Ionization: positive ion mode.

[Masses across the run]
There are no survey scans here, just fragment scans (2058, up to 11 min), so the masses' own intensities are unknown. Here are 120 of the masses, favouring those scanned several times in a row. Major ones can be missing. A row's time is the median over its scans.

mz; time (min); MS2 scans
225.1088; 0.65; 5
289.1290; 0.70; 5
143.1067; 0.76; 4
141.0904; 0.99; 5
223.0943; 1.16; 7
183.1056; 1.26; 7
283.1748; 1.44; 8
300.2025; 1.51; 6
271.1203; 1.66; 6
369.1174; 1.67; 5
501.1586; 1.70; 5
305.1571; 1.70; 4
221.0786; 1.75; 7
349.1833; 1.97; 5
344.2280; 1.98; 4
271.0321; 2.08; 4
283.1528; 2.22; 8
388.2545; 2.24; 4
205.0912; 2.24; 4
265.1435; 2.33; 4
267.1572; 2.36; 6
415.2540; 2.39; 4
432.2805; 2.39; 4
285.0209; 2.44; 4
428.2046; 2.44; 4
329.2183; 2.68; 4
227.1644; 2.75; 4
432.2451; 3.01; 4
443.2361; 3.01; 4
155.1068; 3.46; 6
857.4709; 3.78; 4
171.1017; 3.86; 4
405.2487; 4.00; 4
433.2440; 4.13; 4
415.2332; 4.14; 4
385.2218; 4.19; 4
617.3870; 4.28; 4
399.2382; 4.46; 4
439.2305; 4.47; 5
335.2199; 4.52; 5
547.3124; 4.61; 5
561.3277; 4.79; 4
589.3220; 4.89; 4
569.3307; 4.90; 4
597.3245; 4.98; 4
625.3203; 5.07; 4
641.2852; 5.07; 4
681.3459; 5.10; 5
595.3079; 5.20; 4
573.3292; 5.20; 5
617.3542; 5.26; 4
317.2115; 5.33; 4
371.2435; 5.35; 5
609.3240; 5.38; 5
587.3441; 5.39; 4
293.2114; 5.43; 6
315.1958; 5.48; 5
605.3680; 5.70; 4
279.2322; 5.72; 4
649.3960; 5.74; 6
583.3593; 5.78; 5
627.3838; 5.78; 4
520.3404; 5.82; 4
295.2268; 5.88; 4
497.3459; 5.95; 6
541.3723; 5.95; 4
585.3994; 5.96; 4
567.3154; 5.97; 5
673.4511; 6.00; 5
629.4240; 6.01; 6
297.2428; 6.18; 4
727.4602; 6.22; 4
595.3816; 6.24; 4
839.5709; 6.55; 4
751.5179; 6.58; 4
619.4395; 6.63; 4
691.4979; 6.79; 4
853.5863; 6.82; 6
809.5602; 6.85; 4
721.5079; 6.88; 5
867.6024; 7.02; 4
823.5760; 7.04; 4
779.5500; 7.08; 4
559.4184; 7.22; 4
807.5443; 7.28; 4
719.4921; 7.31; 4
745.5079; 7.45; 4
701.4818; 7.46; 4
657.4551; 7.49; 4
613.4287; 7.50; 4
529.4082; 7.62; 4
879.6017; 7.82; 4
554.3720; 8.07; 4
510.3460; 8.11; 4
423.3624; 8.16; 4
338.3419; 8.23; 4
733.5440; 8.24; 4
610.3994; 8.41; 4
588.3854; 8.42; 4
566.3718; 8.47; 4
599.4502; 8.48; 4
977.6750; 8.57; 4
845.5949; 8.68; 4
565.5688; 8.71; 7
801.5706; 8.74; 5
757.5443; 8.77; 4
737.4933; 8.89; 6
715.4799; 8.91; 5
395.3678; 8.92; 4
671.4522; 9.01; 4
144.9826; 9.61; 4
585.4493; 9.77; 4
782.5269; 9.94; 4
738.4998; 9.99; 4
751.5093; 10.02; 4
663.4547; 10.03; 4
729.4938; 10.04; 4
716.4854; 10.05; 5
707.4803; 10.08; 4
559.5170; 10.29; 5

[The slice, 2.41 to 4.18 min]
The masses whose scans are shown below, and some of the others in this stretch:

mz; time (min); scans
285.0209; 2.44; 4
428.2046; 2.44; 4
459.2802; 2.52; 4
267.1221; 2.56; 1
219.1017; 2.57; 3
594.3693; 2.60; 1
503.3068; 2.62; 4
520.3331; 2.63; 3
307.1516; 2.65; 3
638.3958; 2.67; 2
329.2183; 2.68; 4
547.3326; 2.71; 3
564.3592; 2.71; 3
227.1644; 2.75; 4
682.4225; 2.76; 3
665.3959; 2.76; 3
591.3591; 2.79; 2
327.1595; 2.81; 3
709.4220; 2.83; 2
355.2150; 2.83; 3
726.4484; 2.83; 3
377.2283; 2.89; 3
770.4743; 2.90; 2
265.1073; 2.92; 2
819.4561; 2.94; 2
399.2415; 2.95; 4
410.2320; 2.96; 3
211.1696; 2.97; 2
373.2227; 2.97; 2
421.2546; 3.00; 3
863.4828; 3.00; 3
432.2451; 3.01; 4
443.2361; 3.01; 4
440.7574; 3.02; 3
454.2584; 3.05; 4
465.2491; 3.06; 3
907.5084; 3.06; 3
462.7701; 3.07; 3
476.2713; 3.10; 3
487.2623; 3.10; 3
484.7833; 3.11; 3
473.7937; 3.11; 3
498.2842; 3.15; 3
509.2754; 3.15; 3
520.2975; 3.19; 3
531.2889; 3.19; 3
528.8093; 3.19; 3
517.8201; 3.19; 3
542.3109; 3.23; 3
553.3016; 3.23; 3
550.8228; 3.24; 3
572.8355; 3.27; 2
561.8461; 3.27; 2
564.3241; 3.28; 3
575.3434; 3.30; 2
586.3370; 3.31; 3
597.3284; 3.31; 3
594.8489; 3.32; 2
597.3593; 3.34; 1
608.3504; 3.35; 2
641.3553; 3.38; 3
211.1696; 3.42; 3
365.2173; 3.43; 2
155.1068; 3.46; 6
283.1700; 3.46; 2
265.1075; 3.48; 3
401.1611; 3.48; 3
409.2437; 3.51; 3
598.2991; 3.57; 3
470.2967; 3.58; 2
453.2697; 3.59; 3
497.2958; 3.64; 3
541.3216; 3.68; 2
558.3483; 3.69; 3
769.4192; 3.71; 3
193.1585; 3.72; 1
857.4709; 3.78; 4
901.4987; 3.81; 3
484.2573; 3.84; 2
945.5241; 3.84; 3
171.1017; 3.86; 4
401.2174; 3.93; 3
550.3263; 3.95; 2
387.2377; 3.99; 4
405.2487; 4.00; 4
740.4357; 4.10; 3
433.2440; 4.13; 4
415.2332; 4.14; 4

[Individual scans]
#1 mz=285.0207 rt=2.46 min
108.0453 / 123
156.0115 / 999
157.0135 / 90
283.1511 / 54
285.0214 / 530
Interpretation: [M+H]+ of C10H9ClN4O2S: Sulfachloropyridazine, Nc1ccc(S(=O)(=O)Nc2ccc(Cl)nn2)cc1. Estimated probability 0.90.
Possible structures for C10H9ClN4O2S [M+H]+ (probability):
  Sulfachloropyridazine, Nc1ccc(S(=O)(=O)Nc2ccc(Cl)nn2)cc1 0.90
  Sulfaclozine, Nc1ccc(S(=O)(=O)Nc2cncc(Cl)n2)cc1 0.04
  something else 0.06
Peaks:
  156.0115 C6H6NO2S+ (piece *S(=O)(=O)c1ccc(N)cc1)
  285.0214 precursor

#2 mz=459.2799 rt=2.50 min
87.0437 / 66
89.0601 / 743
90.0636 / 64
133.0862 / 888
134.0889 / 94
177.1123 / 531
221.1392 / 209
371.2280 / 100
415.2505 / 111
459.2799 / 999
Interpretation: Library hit: decaethylene glycol; C20H42O11; [M+H]+; OCCOCCOCCOCCOCCOCCOCCOCCOCCOCCO.
Peaks:
  87.0437 C4H7O2+
  89.0601 C4H9O2+ (piece *CCOCCO)
  133.0862 C6H13O3+ (piece *CCOCCOCCO)
  177.1123 C8H17O4+ (piece *CCOCCOCCOCCO)
  371.2280 C16H35O9+ (piece *OCCOCCOCCOCCOCCOCCOCCOCCO)
  459.2799 precursor

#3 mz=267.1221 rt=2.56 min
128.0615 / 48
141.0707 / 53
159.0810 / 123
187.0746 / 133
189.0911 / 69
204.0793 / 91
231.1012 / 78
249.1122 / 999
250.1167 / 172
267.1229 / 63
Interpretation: Ion formula C14H19O5+; adduct and structure open. Estimated probability 1.00.
Peaks:
  159.0810 C11H11O+ (loss of C3H8O4)
  187.0746 C12H11O2+
  189.0911 C12H13O2+ (loss of C2H6O3)
  231.1012 C14H15O3+ (loss of 2 H2O)
  249.1122 C14H17O4+ (loss of H2O)
  267.1229 precursor

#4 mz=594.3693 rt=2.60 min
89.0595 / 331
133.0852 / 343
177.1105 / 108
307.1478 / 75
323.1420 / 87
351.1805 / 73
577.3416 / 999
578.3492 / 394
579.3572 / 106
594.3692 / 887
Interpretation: Ion C25H56NO14+, likely [M+NH4]+ of C25H52O14; structure open. Estimated probability 0.91.
Possible structures for C25H52O14 [M+NH4]+ (probability):
  OCCOCCOCCOCCOCCOCCOCC(O)COCCOCCOCCOCCOCCO (in silico) 0.06
  OCCOCCOCCOCCOCCOCCOCCOCC(O)COCCOCCOCCOCCO (in silico) 0.04
  something else 0.90
Peaks:
  89.0595 C4H9O2+
  133.0852 C6H13O3+
  577.3416 C25H53O14+ (loss of NH3)
  594.3692 precursor

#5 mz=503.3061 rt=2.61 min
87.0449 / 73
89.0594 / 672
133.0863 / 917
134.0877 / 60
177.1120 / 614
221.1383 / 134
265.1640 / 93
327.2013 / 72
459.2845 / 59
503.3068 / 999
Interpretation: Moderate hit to undecaethylene glycol, OCCOCCOCCOCCOCCOCCOCCOCCOCCOCCOCCO; C22H46O12 as [M+H]+. The formula is firmer than the structure.
Peaks:
  87.0449 C4H7O2+
  89.0594 C4H9O2+
  133.0863 C6H13O3+
  177.1120 C8H17O4+
  221.1383 C10H21O5+
  265.1640 C12H25O6+
  327.2013 C14H31O8+ (loss of C8H16O4)
  503.3068 precursor

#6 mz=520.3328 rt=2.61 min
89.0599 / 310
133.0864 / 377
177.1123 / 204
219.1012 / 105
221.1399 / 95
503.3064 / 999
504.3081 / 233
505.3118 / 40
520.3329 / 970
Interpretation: Elutes with scan 5, and together they fit one molecule, C22H46O12, as [M+H]+ there and [M+NH4]+ here. [M+NH4]+ of C22H46O12, probably undecaethylene glycol, OCCOCCOCCOCCOCCOCCOCCOCCOCCOCCOCCO. Estimated probability 0.86. Class: Organooxygen compounds.
Possible structures for C22H46O12 [M+NH4]+ (probability):
  undecaethylene glycol, OCCOCCOCCOCCOCCOCCOCCOCCOCCOCCOCCO 0.86
  something else 0.14
Peaks:
  89.0599 C4H9O2+ (piece *CCOCCO)
  133.0864 C6H13O3+ (piece *CCOCCOCCO)
  177.1123 C8H17O4+ (piece *CCOCCOCCOCCO)
  219.1012 C13H15O3+
  503.3064 C22H47O12+ (loss of NH3)
  520.3329 precursor

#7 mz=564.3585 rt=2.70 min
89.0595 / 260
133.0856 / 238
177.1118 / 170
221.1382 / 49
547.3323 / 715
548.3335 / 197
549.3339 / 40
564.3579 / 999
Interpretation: C24H50O13, [M+NH4]+: dodecaethylene glycol or an isomer (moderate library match). OCCOCCOCCOCCOCCOCCOCCOCCOCCOCCOCCOCCO.
Peaks:
  89.0595 C4H9O2+
  133.0856 C6H13O3+
  177.1118 C8H17O4+
  221.1382 C10H21O5+
  547.3323 C24H51O13+ (loss of NH3)
  564.3579 precursor

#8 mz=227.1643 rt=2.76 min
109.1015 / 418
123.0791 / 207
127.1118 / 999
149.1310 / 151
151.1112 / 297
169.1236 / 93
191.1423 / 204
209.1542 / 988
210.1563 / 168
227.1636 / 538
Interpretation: Ion formula C13H23O3+; adduct and structure open. Estimated probability 1.00.
Peaks:
  109.1015 C8H13+ (loss of C5H10O3)
  127.1118 C8H15O+ (loss of C5H8O2)
  151.1112 C10H15O+ (loss of C3H8O2)
  191.1423 C13H19O+ (loss of 2 H2O)
  209.1542 C13H21O2+ (loss of H2O)
  227.1636 precursor

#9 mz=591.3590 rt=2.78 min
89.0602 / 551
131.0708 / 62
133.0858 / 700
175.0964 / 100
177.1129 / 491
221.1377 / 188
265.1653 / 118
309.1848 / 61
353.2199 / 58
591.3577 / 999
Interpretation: [M+H]+ of C26H54O14: HO-PEG13-OH, OCCOCCOCCOCCOCCOCCOCCOCCOCCOCCOCCOCCOCCO. Estimated probability 0.91.
Possible structures for C26H54O14 [M+H]+ (probability):
  HO-PEG13-OH, OCCOCCOCCOCCOCCOCCOCCOCCOCCOCCOCCOCCOCCO 0.91
  something else 0.09
Peaks:
  89.0602 C4H9O2+ (piece *CCOCCO)
  131.0708 C6H11O3+
  133.0858 C6H13O3+ (piece *CCOCCOCCO)
  175.0964 C8H15O4+
  221.1377 C10H21O5+ (piece *CCOCCOCCOCCOCCO)
  265.1653 C12H25O6+ (piece *CCOCCOCCOCCOCCOCCO)
  309.1848 C21H25O2+
  591.3577 precursor

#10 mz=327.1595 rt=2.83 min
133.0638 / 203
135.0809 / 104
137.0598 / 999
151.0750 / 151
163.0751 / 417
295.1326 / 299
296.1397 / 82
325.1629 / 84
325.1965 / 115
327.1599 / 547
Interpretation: Ion formula C20H23O4+; adduct and structure open. Estimated probability 1.00.
Peaks:
  133.0638 C9H9O+ (loss of C11H14O3)
  135.0809 C9H11O+ (loss of C11H12O3)
  137.0598 C8H9O2+ (loss of C12H14O2)
  151.0750 C9H11O2+ (loss of C11H12O2)
  163.0751 C10H11O2+ (loss of C10H12O2)
  295.1326 C19H19O3+ (loss of CH4O)
  327.1599 precursor

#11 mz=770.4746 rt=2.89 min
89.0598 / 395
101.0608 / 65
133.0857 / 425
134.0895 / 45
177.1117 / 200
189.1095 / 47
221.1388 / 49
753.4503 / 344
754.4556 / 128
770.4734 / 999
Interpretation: Tentative composition C33H72NO18+. Estimated probability 0.58.
Peaks:
  89.0598 C4H9O2+
  133.0857 C6H13O3+
  177.1117 C8H17O4+
  221.1388 C10H21O5+
  770.4734 precursor

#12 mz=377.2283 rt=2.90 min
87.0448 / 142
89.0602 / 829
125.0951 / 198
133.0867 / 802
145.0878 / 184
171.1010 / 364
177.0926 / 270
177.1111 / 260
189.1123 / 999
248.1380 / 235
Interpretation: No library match. No formula scored well. By mass alone: 89.0602 C4H9O2+. Commonly read as 89.0602 (polyethylene glycol unit), though other structures fit.

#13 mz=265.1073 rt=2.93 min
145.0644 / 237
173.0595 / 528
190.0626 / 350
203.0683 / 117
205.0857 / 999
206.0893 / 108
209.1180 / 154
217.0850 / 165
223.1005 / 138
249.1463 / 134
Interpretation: Ion formula C14H17O5+; adduct and structure open. Estimated probability 1.00.
Peaks:
  145.0644 C10H9O+ (loss of C4H8O4)
  173.0595 C11H9O2+ (loss of C3H8O3)
  190.0626 C11H10O3+•
  205.0857 C12H13O3+ (loss of C2H4O2)
  217.0850 C13H13O3+ (loss of CH4O2)

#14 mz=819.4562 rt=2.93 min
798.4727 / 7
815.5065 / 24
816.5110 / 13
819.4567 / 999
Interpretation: Tentative composition C35H72NaO19+. Another ion of the same compound would help confirm this.

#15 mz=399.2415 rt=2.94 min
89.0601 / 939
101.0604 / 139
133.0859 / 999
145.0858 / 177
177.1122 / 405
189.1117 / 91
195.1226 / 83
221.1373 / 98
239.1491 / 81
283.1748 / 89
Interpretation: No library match. No formula scored well. By mass alone: 145.0858 C7H13O3+, 133.0859 C6H13O3+, 89.0601 C4H9O2+. Commonly read as 133.0859 (polyethylene glycol unit), 89.0601 (polyethylene glycol unit), though other structures fit.

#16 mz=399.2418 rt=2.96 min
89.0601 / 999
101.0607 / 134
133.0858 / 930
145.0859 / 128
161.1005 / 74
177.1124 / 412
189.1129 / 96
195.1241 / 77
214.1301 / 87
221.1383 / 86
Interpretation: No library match. No formula scored well. By mass alone: 145.0859 C7H13O3+, 133.0858 C6H13O3+, 89.0601 C4H9O2+. Commonly read as 133.0858 (polyethylene glycol unit), 89.0601 (polyethylene glycol unit), though other structures fit.

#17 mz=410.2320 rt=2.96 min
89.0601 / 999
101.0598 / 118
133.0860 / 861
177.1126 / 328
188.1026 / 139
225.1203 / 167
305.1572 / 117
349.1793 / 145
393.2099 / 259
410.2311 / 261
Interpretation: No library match. No formula scored well. By mass alone: 133.0860 C6H13O3+, 101.0598 C5H9O2+, 89.0601 C4H9O2+. Commonly read as 133.0860 (polyethylene glycol unit), 89.0601 (polyethylene glycol unit), though other structures fit.

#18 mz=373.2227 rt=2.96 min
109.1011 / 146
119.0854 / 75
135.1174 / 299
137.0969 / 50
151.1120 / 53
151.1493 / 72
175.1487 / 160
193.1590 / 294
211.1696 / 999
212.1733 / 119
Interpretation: Tentatively CC1=C(CCC(C)OC2OC(CO)C(O)C(O)C2O)C(C)(C)CC(=O)C1 or a related isomer (C19H32O7, [M+H]+). Estimated probability 0.56.
Peaks:
  109.1011 C8H13+
  119.0854 C9H11+
  135.1174 C10H15+
  151.1120 C10H15O+
  175.1487 C13H19+ (loss of C6H14O7)
  193.1590 C13H21O+ (loss of C6H12O6)
  211.1696 C13H23O2+ (loss of C6H10O5)

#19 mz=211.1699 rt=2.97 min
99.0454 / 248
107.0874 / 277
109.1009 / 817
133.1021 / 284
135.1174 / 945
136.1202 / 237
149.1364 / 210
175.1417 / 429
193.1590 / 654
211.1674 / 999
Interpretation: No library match. No formula scored well. Losses from the precursor: H2O to 193.1590. By mass alone: 109.1009 C8H13+.

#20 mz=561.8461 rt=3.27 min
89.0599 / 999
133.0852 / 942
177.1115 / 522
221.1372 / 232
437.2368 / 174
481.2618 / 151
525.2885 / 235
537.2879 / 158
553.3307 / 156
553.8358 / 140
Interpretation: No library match. No formula scored well. By mass alone: 89.0599 C4H9O2+. Commonly read as 89.0599 (polyethylene glycol unit), though other structures fit.

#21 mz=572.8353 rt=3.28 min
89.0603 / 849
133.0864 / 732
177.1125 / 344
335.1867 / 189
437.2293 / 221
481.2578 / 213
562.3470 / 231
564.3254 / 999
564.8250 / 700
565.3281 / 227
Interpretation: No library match. No formula scored well. By mass alone: 133.0864 C6H13O3+, 89.0603 C4H9O2+. Commonly read as 133.0864 (polyethylene glycol unit), 89.0603 (polyethylene glycol unit), though other structures fit.

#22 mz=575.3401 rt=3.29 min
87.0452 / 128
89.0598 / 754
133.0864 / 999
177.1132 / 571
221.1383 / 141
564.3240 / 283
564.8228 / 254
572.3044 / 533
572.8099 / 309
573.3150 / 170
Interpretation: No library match. No formula scored well. By mass alone: 133.0864 C6H13O3+, 89.0598 C4H9O2+. Commonly read as 133.0864 (polyethylene glycol unit), 89.0598 (polyethylene glycol unit), though other structures fit.

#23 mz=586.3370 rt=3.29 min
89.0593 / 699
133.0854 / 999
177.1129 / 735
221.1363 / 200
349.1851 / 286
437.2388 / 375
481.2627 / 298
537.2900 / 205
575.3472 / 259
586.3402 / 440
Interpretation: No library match. No formula scored well. By mass alone: 89.0593 C4H9O2+. Commonly read as 89.0593 (polyethylene glycol unit), though other structures fit.

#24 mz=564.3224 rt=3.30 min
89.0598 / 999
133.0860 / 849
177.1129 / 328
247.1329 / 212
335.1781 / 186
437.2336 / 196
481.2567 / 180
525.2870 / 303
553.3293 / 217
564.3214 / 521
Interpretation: Tentative composition C27H50NO9S+. This spectrum alone may not be enough to confirm it. Estimated probability 0.58.
Peaks:
  89.0598 C4H9O2+
  133.0860 C6H13O3+
  247.1329 C15H19O3+
  437.2336 C24H37O5S+
  564.3214 precursor

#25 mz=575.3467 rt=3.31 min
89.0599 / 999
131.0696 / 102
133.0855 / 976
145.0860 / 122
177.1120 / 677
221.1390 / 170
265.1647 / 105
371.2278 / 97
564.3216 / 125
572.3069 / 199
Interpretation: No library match. No formula scored well. By mass alone: 145.0860 C7H13O3+, 89.0599 C4H9O2+. Commonly read as 89.0599 (polyethylene glycol unit), though other structures fit.

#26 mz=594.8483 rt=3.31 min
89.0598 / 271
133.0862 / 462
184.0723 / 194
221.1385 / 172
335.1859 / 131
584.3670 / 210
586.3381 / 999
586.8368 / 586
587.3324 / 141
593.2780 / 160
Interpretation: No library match. No formula scored well. By mass alone: 133.0862 C6H13O3+, 89.0598 C4H9O2+. Commonly read as 133.0862 (polyethylene glycol unit), 89.0598 (polyethylene glycol unit), though other structures fit.

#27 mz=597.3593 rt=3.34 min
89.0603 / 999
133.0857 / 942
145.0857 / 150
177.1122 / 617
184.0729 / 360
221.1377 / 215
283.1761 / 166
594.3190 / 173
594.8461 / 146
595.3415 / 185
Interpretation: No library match. No formula scored well. By mass alone: 145.0857 C7H13O3+, 133.0857 C6H13O3+, 89.0603 C4H9O2+. Commonly read as 133.0857 (polyethylene glycol unit), 89.0603 (polyethylene glycol unit), though other structures fit.

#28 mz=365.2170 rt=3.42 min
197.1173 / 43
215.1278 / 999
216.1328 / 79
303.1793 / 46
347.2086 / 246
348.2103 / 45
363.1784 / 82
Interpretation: Ion formula C17H33O8+; adduct and structure open. Another ion of the same compound would help confirm this. Estimated probability 0.96.
Peaks:
  197.1173 C11H17O3+
  215.1278 C11H19O4+ (loss of C6H14O4)
  303.1793 C15H27O6+ (loss of C2H6O2)

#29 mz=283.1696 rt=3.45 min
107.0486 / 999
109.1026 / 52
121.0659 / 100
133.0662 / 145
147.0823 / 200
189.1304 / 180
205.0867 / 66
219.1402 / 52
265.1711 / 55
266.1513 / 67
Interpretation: Ion formula C19H23O2+; adduct and structure open. Estimated probability 0.94.
Peaks:
  107.0486 C7H7O+ (loss of C12H16O)

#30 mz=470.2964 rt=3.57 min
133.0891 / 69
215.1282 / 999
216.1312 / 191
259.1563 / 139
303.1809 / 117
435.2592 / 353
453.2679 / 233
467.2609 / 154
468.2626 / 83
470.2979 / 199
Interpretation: Ion C21H44NO10+, likely [M+NH4]+ of C21H40O10; structure open. Estimated probability 0.94.
Possible structures for C21H40O10 [M+NH4]+ (probability):
  O=C(O)CCCCCCCC(=O)OCCOCCOCCOCCOCCOCCO (in silico) 0.17
  something else 0.83
Peaks:
  215.1282 C11H19O4+
  435.2592 C21H39O9+ (loss of H2O + NH3)
  453.2679 C21H41O10+ (loss of NH3)
  470.2979 precursor

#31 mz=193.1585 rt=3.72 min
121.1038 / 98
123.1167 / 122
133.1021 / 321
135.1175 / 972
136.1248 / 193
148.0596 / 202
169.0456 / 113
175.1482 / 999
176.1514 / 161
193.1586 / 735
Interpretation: Ion formula C13H21O+; adduct and structure open. Estimated probability 0.98.
Possible structures for C13H20O [M+H]+ (probability):
  Ionone, CC(=O)C=CC1C(C)=CCCC1(C)C 0.44
  1-(3-methyl-6-prop-1-en-2-ylcyclohex-2-en-1-yl)propan-2-one, C=C(C)C1CCC(C)=CC1CC(C)=O 0.05
  something else 0.51
Peaks:
  123.1167 C9H15+ (loss of C4H6O)
  135.1175 C10H15+ (loss of C3H6O)
  175.1482 C13H19+ (loss of H2O)
  193.1586 precursor

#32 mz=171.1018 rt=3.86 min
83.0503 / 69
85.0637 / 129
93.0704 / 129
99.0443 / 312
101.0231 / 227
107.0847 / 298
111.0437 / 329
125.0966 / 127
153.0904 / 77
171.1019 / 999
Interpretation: Ion formula C9H15O3+; adduct and structure open. Estimated probability 1.00.
Peaks:
  85.0637 C5H9O+ (loss of C4H6O2)
  93.0704 C7H9+ (loss of C2H6O3)
  99.0443 C5H7O2+ (loss of C4H8O)
  101.0231 C4H5O3+ (loss of C5H10)
  107.0847 C8H11+ (loss of CH2O2 + H2O)
  111.0437 C6H7O2+ (loss of C3H8O)
  125.0966 C8H13O+ (loss of CH2O2)
  153.0904 C9H13O2+ (loss of H2O)
  171.1019 precursor

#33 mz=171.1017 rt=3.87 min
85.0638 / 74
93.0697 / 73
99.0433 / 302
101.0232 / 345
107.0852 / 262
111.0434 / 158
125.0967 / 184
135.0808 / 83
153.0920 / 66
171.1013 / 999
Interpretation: Ion C9H15O3+, likely [M+H]+ of C9H14O3; structure open. Estimated probability 0.95.
Peaks:
  85.0638 C5H9O+ (loss of C4H6O2)
  93.0697 C7H9+ (loss of C2H6O3)
  99.0433 C5H7O2+ (loss of C4H8O)
  101.0232 C4H5O3+ (loss of C5H10)
  107.0852 C8H11+ (loss of CH2O2 + H2O)
  111.0434 C6H7O2+ (loss of C3H8O)
  125.0967 C8H13O+ (loss of CH2O2)
  135.0808 C9H11O+ (loss of 2 H2O)
  171.1013 precursor

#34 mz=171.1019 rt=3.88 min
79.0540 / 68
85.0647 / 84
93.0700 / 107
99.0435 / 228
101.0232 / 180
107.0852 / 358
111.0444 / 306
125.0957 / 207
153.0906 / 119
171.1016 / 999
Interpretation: Ion formula C9H15O3+; adduct and structure open. Estimated probability 1.00.
Peaks:
  79.0540 C6H7+ (loss of C3H8O3)
  85.0647 C5H9O+ (loss of C4H6O2)
  93.0700 C7H9+ (loss of C2H6O3)
  99.0435 C5H7O2+ (loss of C4H8O)
  101.0232 C4H5O3+ (loss of C5H10)
  107.0852 C8H11+ (loss of CH2O2 + H2O)
  111.0444 C6H7O2+ (loss of C3H8O)
  125.0957 C8H13O+ (loss of CH2O2)
  153.0906 C9H13O2+ (loss of H2O)
  171.1016 precursor

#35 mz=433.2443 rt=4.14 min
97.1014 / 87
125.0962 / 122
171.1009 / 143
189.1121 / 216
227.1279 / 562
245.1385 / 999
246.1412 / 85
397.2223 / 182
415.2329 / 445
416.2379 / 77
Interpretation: Tentative composition C21H37O9+.
Peaks:
  97.1014 C7H13+
  125.0962 C8H13O+
  171.1009 C9H15O3+
  189.1121 C9H17O4+
  227.1279 C12H19O4+
  245.1385 C12H21O5+ (loss of C9H16O4)
  397.2223 C21H33O7+ (loss of 2 H2O)
  415.2329 C21H35O8+ (loss of H2O)

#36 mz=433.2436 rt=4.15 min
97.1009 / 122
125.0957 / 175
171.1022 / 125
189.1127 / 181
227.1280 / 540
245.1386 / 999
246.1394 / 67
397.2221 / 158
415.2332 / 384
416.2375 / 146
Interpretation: Tentative composition C21H37O9+.
Peaks:
  97.1009 C7H13+
  125.0957 C8H13O+
  171.1022 C9H15O3+
  189.1127 C9H17O4+
  227.1280 C12H19O4+
  245.1386 C12H21O5+ (loss of C9H16O4)
  397.2221 C21H33O7+ (loss of 2 H2O)
  415.2332 C21H35O8+ (loss of H2O)

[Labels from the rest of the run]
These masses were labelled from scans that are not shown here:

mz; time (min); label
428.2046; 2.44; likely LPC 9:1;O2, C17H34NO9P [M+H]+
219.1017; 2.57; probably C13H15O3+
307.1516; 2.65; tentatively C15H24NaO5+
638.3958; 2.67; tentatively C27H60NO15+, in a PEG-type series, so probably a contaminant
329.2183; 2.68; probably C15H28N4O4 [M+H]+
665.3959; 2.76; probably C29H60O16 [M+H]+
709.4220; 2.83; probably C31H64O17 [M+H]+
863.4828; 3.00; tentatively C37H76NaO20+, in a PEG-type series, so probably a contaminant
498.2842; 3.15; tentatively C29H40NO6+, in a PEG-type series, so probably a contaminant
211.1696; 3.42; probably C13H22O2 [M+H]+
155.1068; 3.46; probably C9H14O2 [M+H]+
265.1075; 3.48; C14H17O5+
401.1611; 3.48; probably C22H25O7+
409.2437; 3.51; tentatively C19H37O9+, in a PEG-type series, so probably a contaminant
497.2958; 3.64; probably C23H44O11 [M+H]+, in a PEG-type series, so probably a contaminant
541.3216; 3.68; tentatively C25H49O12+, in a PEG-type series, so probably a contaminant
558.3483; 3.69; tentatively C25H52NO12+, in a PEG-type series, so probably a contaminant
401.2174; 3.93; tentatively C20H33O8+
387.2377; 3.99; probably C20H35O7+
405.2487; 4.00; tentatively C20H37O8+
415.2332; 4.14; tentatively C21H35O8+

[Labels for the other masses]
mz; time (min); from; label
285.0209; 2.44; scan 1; Sulfachloropyridazine, C10H9ClN4O2S [M+H]+, often an added standard
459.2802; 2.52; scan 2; putatively decaethylene glycol, C20H42O11 [M+H]+, usually a lab contaminant
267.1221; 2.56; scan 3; C14H19O5+
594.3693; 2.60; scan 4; probably C25H52O14 [M+NH4]+, in a PEG-type series, so probably a contaminant
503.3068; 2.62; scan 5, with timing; probably [M+H]+ of the molecule that gives 520.3331 (likely undecaethylene glycol), usually a lab contaminant
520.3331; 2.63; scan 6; likely undecaethylene glycol, C22H46O12 [M+NH4]+, usually a lab contaminant
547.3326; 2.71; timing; probably [M+H]+ of the molecule that gives 564.3592 (tentatively dodecaethylene glycol or an isomer), usually a lab contaminant
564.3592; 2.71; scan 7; tentatively dodecaethylene glycol or an isomer, C24H50O13 [M+NH4]+, usually a lab contaminant
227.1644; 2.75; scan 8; C13H23O3+
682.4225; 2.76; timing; probably [M+NH4]+ of the molecule that gives 665.3959 (C29H60O16)
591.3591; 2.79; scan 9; HO-PEG13-OH, C26H54O14 [M+H]+, usually a lab contaminant
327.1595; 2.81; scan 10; C20H23O4+
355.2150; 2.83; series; probably a PEG-type polymer or detergent, one of a series 44.026 Da apart in neutral mass
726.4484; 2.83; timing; probably [M+NH4]+ of the molecule that gives 709.4220 (C31H64O17)
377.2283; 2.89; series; probably a PEG-type polymer or detergent, one of a series 44.026 Da apart in neutral mass
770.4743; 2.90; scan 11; tentatively C33H72NO18+, in a PEG-type series, so probably a contaminant
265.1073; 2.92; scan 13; C14H17O5+
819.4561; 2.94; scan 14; tentatively C35H72NaO19+, in a PEG-type series, so probably a contaminant
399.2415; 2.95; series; probably a PEG-type polymer or detergent, one of a series 44.026 Da apart in neutral mass
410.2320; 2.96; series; probably a PEG-type polymer or detergent, one of a series 44.026 Da apart in neutral mass
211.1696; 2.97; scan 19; unknown
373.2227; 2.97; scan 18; tentatively CC1=C(CCC(C)OC2OC(CO)C(O)C(O)C2O)C(C)(C)CC(=O)C1 or an isomer, C19H32O7 [M+H]+
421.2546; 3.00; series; probably a PEG-type polymer or detergent, one of a series 44.026 Da apart in neutral mass
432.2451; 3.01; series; probably a PEG-type polymer or detergent, one of a series 44.026 Da apart in neutral mass
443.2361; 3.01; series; probably a PEG-type polymer or detergent, one of a series 44.026 Da apart in neutral mass
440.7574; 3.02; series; probably a PEG-type polymer or detergent, one of a series 44.026 Da apart in neutral mass
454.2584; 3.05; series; probably a PEG-type polymer or detergent, one of a series 44.026 Da apart in neutral mass
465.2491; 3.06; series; probably a PEG-type polymer or detergent, one of a series 44.026 Da apart in neutral mass
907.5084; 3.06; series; probably a PEG-type polymer or detergent, one of a series 44.026 Da apart in neutral mass
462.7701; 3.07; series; probably a PEG-type polymer or detergent, one of a series 44.026 Da apart in neutral mass
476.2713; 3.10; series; probably a PEG-type polymer or detergent, one of a series 44.026 Da apart in neutral mass
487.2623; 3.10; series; probably a PEG-type polymer or detergent, one of a series 44.026 Da apart in neutral mass
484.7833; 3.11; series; probably a PEG-type polymer or detergent, one of a series 44.026 Da apart in neutral mass
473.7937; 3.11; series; probably a PEG-type polymer or detergent, one of a series 44.026 Da apart in neutral mass
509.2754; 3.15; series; probably a PEG-type polymer or detergent, one of a series 44.026 Da apart in neutral mass
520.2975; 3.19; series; probably a PEG-type polymer or detergent, one of a series 44.026 Da apart in neutral mass
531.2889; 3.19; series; probably a PEG-type polymer or detergent, one of a series 44.026 Da apart in neutral mass
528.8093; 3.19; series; probably a PEG-type polymer or detergent, one of a series 44.026 Da apart in neutral mass
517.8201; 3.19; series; probably a PEG-type polymer or detergent, one of a series 44.026 Da apart in neutral mass
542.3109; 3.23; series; probably a PEG-type polymer or detergent, one of a series 44.026 Da apart in neutral mass
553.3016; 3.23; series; probably a PEG-type polymer or detergent, one of a series 44.026 Da apart in neutral mass
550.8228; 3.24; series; probably a PEG-type polymer or detergent, one of a series 44.026 Da apart in neutral mass
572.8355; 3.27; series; probably a PEG-type polymer or detergent, one of a series 44.026 Da apart in neutral mass
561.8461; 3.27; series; probably a PEG-type polymer or detergent, one of a series 44.026 Da apart in neutral mass
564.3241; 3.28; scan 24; tentatively C27H50NO9S+, in a PEG-type series, so probably a contaminant
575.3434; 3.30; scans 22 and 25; unknown
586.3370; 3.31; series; probably a PEG-type polymer or detergent, one of a series 44.026 Da apart in neutral mass
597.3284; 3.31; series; probably a PEG-type polymer or detergent, one of a series 44.026 Da apart in neutral mass
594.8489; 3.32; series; probably a PEG-type polymer or detergent, one of a series 44.026 Da apart in neutral mass
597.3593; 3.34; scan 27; unknown
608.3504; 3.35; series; probably a PEG-type polymer or detergent, one of a series 44.026 Da apart in neutral mass
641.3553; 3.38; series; probably a PEG-type polymer or detergent, one of a series 44.026 Da apart in neutral mass
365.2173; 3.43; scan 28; probably C17H33O8+, in a PEG-type series, so probably a contaminant
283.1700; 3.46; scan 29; C19H23O2+
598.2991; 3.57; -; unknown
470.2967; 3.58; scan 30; probably C21H40O10 [M+NH4]+, in a PEG-type series, so probably a contaminant
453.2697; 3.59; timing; probably [M+H]+ of the molecule that gives 470.2967 (C21H40O10), in a PEG-type series, so probably a contaminant
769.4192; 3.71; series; probably a PEG-type polymer or detergent, one of a series 44.026 Da apart in neutral mass
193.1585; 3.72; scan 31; C13H21O+
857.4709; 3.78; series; probably a PEG-type polymer or detergent, one of a series 44.026 Da apart in neutral mass
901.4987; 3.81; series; probably a PEG-type polymer or detergent, one of a series 44.026 Da apart in neutral mass
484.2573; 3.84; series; probably a PEG-type polymer or detergent, one of a series 44.026 Da apart in neutral mass
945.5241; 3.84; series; probably a PEG-type polymer or detergent, one of a series 44.026 Da apart in neutral mass
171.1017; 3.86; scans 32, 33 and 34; probably C9H14O3 [M+H]+
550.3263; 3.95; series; probably a PEG-type polymer or detergent, one of a series 44.026 Da apart in neutral mass
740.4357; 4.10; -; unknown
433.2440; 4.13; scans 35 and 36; tentatively C21H37O9+

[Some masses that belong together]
- At 2.63 min, 2 masses probably come from one molecule, likely undecaethylene glycol (C22H46O12), usually a lab contaminant: 520.3331 [M+NH4]+ and 503.3068 [M+H]+.
- At 2.71 min, 2 masses probably come from one molecule, tentatively dodecaethylene glycol or an isomer (C24H50O13), usually a lab contaminant: 564.3592 [M+NH4]+ and 547.3326 [M+H]+.
- At 2.76 min, 2 masses probably come from one molecule, C29H60O16: 665.3959 [M+H]+ and 682.4225 [M+NH4]+.
- At 2.83 min, 2 masses probably come from one molecule, C31H64O17: 709.4220 [M+H]+ and 726.4484 [M+NH4]+.
- At 3.58 min, 2 masses probably come from one molecule, C21H40O10, in a PEG-type series, so probably a contaminant: 470.2967 [M+NH4]+ and 453.2697 [M+H]+.